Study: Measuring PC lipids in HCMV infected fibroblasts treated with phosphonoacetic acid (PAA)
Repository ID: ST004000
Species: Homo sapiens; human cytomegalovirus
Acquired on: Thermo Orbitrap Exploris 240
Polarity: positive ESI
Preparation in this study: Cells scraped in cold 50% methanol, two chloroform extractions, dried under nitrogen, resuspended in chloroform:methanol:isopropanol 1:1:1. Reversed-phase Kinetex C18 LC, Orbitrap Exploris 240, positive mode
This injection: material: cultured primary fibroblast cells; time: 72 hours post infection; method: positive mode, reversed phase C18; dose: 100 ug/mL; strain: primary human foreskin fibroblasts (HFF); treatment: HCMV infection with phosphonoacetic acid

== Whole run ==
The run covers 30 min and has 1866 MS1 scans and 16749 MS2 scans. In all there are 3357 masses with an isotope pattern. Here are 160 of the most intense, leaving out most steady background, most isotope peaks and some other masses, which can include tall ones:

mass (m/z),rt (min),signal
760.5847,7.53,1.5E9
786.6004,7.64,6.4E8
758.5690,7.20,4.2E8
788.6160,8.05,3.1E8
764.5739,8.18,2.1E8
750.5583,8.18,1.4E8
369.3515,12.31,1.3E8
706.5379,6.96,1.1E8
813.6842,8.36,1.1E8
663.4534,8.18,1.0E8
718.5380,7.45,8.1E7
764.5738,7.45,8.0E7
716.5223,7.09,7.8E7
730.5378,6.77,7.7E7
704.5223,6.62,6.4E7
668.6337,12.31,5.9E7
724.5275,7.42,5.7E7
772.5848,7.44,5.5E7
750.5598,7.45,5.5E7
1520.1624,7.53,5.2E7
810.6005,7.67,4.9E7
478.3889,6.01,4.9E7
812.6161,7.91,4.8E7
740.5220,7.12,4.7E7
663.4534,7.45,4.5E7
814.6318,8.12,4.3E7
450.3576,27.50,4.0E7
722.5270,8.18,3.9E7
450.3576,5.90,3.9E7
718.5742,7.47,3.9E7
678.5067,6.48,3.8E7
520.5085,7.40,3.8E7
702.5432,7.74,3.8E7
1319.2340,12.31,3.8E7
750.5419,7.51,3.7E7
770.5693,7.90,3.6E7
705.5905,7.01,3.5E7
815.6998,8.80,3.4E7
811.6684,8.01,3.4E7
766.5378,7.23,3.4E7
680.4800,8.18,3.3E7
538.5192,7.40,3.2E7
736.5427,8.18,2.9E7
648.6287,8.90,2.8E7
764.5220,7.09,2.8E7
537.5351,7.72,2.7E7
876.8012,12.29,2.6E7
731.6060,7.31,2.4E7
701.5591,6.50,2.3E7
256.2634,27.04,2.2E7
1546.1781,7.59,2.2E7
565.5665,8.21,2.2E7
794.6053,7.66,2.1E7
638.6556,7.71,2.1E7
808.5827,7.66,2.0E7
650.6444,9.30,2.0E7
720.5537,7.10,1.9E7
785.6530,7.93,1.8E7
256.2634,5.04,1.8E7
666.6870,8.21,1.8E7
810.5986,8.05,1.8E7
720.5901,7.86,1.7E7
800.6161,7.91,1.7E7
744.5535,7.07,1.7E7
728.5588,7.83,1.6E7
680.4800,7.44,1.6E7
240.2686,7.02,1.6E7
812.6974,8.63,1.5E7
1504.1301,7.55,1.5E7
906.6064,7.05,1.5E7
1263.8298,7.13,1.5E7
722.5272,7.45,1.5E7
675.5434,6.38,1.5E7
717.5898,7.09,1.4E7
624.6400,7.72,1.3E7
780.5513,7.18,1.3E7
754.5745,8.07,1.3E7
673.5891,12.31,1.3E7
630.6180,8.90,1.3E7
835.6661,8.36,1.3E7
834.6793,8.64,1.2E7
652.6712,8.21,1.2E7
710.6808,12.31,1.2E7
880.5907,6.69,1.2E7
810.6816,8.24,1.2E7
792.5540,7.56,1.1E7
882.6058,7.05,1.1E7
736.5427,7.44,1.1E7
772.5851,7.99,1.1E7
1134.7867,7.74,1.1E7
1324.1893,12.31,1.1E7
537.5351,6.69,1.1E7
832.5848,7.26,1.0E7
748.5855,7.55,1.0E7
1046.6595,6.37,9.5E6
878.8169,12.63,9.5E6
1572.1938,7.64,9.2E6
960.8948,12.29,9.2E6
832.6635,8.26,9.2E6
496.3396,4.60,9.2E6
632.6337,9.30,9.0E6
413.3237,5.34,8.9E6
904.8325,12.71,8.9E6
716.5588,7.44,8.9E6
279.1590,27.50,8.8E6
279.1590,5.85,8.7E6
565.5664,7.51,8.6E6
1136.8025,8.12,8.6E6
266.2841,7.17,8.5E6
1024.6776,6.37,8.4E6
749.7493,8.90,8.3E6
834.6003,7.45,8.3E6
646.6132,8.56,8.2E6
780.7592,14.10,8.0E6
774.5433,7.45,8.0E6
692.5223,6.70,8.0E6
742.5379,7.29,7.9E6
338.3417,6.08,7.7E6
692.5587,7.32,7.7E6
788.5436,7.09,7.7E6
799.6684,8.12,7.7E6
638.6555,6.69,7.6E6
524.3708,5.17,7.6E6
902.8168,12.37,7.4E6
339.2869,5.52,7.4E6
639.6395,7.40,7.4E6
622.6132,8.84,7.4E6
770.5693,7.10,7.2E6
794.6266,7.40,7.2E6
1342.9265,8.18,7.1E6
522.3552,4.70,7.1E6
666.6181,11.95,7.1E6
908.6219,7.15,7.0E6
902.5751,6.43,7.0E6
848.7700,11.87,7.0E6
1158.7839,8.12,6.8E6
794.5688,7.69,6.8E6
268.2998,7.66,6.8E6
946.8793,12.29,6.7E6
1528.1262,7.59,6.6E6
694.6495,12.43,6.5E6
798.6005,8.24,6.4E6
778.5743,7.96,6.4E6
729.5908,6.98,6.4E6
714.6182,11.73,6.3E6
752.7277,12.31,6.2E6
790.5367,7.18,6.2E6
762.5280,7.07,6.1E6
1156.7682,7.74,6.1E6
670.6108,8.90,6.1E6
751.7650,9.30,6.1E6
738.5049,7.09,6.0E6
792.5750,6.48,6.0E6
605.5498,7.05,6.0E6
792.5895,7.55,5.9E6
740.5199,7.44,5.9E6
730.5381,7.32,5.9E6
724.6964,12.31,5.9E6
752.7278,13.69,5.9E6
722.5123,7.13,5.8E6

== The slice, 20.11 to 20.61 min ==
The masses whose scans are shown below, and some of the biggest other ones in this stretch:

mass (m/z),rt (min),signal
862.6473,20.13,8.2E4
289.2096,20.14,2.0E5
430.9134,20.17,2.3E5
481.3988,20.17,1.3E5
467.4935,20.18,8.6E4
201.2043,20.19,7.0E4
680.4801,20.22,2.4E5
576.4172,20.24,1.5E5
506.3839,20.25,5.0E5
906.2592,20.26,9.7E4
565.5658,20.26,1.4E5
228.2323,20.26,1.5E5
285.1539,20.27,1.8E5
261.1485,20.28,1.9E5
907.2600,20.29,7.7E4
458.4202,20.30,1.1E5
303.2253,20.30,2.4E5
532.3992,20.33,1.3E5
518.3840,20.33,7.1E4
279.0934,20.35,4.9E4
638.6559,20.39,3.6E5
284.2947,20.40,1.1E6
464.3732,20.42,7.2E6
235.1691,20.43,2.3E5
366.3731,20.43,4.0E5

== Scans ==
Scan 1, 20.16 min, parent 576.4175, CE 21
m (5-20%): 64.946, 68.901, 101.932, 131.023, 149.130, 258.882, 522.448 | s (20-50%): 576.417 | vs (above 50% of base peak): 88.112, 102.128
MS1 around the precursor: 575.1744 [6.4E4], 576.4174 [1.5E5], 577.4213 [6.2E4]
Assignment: Not annotated.

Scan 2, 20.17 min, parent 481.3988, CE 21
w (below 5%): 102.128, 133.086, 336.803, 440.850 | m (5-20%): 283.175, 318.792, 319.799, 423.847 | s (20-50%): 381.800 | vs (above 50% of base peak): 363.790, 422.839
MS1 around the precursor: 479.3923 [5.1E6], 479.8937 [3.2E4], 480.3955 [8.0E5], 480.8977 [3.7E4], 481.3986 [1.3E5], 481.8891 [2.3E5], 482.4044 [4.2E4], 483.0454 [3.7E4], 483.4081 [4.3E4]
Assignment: Tentative composition C28H53N2O4+. This ion alone may not settle the call. Some main peaks are unassigned, so the spectrum may be mixed. The spectrum may be mixed.

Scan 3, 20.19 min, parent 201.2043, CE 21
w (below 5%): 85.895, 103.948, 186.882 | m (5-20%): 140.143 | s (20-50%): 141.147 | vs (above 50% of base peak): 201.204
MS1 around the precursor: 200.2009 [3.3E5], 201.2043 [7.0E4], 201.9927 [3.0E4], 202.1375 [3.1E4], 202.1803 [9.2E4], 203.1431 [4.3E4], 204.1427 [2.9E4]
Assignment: Composition C12H26NO+; not identified further. What was isolated is the M+1 isotope of that ion.

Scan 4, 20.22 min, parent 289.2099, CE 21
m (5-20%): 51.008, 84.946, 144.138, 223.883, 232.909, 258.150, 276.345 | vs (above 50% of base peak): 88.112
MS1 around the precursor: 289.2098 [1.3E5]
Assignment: Unknown.

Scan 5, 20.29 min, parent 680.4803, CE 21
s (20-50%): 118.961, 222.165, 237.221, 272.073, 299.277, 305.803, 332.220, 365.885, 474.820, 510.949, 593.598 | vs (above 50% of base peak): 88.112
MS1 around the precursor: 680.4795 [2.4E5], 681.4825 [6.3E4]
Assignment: Composition C42H67NO4P+; not identified further. This ion alone may not settle the call.

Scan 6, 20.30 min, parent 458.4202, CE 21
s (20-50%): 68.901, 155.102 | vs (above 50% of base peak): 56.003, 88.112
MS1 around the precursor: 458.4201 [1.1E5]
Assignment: Tentative composition C27H56NO4+. Some main peaks are unassigned, so the spectrum may be mixed.

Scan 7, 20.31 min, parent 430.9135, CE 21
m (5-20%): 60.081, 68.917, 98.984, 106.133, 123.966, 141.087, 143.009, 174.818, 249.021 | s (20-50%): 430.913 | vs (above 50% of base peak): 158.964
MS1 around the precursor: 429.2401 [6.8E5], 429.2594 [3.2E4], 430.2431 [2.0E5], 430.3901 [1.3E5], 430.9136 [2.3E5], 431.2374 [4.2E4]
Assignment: Reads as salt cluster ion. The spectrum may be mixed.

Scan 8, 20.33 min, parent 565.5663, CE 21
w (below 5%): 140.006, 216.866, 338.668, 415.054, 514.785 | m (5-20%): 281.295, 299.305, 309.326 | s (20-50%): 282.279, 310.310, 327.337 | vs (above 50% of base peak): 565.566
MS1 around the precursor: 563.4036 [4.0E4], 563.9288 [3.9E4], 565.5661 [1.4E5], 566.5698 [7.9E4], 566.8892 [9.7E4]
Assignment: [M+H]+ of C36H72N2O2; probably N-[2-(hexadecanoylamino)ethyl]octadecanamide, CCCCCCCCCCCCCCCCCC(=O)NCCNC(=O)CCCCCCCCCCCCCCC or a near isomer.
Fragment ions:
  565.566 C36H73N2O2+ (precursor)
  327.337 C20H43N2O+
  310.310 C20H40NO+
  309.326 C20H41N2+
  299.305 C18H39N2O+
  282.279 C18H36NO+
  281.295 C18H37N2+

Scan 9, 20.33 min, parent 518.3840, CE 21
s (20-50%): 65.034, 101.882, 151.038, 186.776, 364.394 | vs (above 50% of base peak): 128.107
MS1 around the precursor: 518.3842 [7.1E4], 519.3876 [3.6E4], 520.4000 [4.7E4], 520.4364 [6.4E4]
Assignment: Tentative composition C31H52NO5+. This scan alone may not settle the call.

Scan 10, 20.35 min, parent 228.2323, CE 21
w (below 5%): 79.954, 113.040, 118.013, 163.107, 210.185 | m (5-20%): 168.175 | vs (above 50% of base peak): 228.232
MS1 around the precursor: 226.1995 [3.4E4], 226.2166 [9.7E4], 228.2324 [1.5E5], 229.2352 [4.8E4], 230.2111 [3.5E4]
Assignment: Composition C14H30NO+; not identified further. This scan alone may not settle the call.
Fragment ions:
  228.232 C14H30NO+ (precursor)
  168.175 C11H22N+ loss of C3H8O

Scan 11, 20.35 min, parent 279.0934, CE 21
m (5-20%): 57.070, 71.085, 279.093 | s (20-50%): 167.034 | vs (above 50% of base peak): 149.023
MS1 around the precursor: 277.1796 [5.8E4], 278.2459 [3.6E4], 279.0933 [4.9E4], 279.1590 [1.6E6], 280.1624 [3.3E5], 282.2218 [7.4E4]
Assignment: Not annotated. The spectrum may be mixed.

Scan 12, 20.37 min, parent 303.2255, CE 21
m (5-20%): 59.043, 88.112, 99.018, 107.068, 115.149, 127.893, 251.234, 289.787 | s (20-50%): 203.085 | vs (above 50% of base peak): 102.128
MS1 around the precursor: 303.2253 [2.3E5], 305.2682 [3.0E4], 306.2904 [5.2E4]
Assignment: No annotation.

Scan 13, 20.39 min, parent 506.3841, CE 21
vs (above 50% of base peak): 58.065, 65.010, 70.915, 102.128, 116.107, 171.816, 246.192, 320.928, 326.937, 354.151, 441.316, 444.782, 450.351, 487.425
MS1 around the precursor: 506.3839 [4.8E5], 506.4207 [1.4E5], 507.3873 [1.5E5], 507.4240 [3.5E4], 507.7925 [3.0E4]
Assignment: Tentative composition C30H52NO5+. Some main peaks are unassigned, so the spectrum may be mixed.

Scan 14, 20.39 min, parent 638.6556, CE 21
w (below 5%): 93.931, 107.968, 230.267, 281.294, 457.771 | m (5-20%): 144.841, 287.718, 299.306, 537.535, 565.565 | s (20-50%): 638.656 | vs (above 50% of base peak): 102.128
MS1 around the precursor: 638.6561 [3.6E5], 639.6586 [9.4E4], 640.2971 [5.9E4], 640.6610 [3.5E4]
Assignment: Ranked ion formulas (unconfirmed): C40H84N3O2+, score 0.11.

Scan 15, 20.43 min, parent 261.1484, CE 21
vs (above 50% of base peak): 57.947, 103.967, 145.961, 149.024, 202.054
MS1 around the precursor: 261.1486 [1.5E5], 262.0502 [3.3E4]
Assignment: Tentative composition C16H21O3+. This scan alone may not settle the call.

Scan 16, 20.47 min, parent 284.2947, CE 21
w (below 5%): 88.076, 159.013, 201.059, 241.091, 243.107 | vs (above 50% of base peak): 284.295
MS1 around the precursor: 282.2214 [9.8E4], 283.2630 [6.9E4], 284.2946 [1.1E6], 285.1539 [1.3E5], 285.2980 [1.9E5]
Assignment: Composition C18H38NO+; not identified further. Possibly formed in the source.

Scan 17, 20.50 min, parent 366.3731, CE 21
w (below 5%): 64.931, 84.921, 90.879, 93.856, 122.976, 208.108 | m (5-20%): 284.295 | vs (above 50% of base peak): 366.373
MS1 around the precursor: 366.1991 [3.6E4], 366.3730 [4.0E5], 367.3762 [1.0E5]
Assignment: Tentative composition C24H48NO+.
Fragment ions:
  366.373 C24H48NO+ (precursor)
  284.295 C18H38NO+ loss of C6H10
Structure candidates for C24H47NO [M+H]+, most likely first:
  N-cyclohexyloctadecanamide, CCCCCCCCCCCCCCCCCC(=O)NC1CCCCC1, p=0.12
  none of these, p=0.88

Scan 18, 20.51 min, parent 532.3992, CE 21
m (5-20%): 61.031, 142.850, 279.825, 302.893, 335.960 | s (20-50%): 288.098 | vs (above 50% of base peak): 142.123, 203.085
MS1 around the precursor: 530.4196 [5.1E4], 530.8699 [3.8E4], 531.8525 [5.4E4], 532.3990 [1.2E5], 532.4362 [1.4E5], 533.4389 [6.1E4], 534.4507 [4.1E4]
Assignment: Tentative composition C32H54NO5+. This scan alone may not settle the call. The spectrum may be mixed.
Fragment ions:
  203.085 C16H11+
  142.123 C8H16NO+

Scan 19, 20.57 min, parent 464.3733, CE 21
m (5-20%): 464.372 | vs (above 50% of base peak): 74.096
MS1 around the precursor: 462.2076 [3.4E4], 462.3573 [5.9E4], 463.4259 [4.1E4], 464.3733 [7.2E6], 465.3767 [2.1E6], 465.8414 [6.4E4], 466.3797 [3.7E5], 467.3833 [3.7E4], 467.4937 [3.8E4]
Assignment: Tentative composition C28H50NO4+.
Fragment ions:
  464.372 C28H50NO4+ (precursor)
  74.096 C4H12N+

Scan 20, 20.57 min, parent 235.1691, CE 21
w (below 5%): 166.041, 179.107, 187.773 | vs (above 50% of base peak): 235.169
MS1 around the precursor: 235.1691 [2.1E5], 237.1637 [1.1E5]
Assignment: Tentative composition C15H23O2+.

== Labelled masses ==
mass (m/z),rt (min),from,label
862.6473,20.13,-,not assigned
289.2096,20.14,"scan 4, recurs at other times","not assigned (perhaps background, or a peak's tail)"
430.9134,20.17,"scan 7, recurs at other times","probably a salt cluster ion (perhaps background, or a peak's tail)"
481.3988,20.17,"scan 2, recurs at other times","tentatively C28H53N2O4+ (the spectrum may be mixed) (perhaps background, or a peak's tail)"
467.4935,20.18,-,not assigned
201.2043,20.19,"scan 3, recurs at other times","perhaps an isotope peak of C12H26NO+ (perhaps background, or a peak's tail)"
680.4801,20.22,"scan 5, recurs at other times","probably C42H67NO4P+ (perhaps background, or a peak's tail)"
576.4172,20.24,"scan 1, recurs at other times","not assigned (perhaps background, or a peak's tail)"
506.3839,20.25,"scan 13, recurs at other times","tentatively C30H52NO5+ (the spectrum may be mixed) (perhaps background, or a peak's tail)"
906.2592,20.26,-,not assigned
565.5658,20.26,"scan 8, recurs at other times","likely N-[2-(hexadecanoylamino)ethyl]octadecanamide or an isomer, C36H72N2O2 [M+H]+, usually a lab contaminant (perhaps background, or a peak's tail)"
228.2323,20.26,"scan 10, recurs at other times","probably C14H30NO+ (perhaps background, or a peak's tail)"
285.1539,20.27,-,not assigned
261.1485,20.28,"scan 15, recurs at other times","tentatively C16H21O3+ (perhaps background, or a peak's tail)"
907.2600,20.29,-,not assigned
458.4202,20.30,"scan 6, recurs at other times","tentatively C27H56NO4+ (the spectrum may be mixed) (perhaps background, or a peak's tail)"
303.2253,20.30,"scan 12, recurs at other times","not assigned (perhaps background, or a peak's tail)"
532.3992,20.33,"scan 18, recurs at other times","tentatively C32H54NO5+ (the spectrum may be mixed) (perhaps background, or a peak's tail)"
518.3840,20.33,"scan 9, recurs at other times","tentatively C31H52NO5+ (perhaps background, or a peak's tail)"
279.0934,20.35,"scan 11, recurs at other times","not assigned (perhaps background, or a peak's tail)"
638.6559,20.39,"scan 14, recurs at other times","not assigned (perhaps background, or a peak's tail)"
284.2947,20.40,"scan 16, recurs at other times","probably C18H38NO+ (perhaps background, or a peak's tail)"
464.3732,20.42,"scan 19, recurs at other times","tentatively C28H50NO4+ (perhaps background, or a peak's tail)"
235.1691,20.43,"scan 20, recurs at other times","tentatively C15H23O2+ (perhaps background, or a peak's tail)"
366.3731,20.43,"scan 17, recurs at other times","tentatively C24H48NO+ (perhaps background, or a peak's tail)"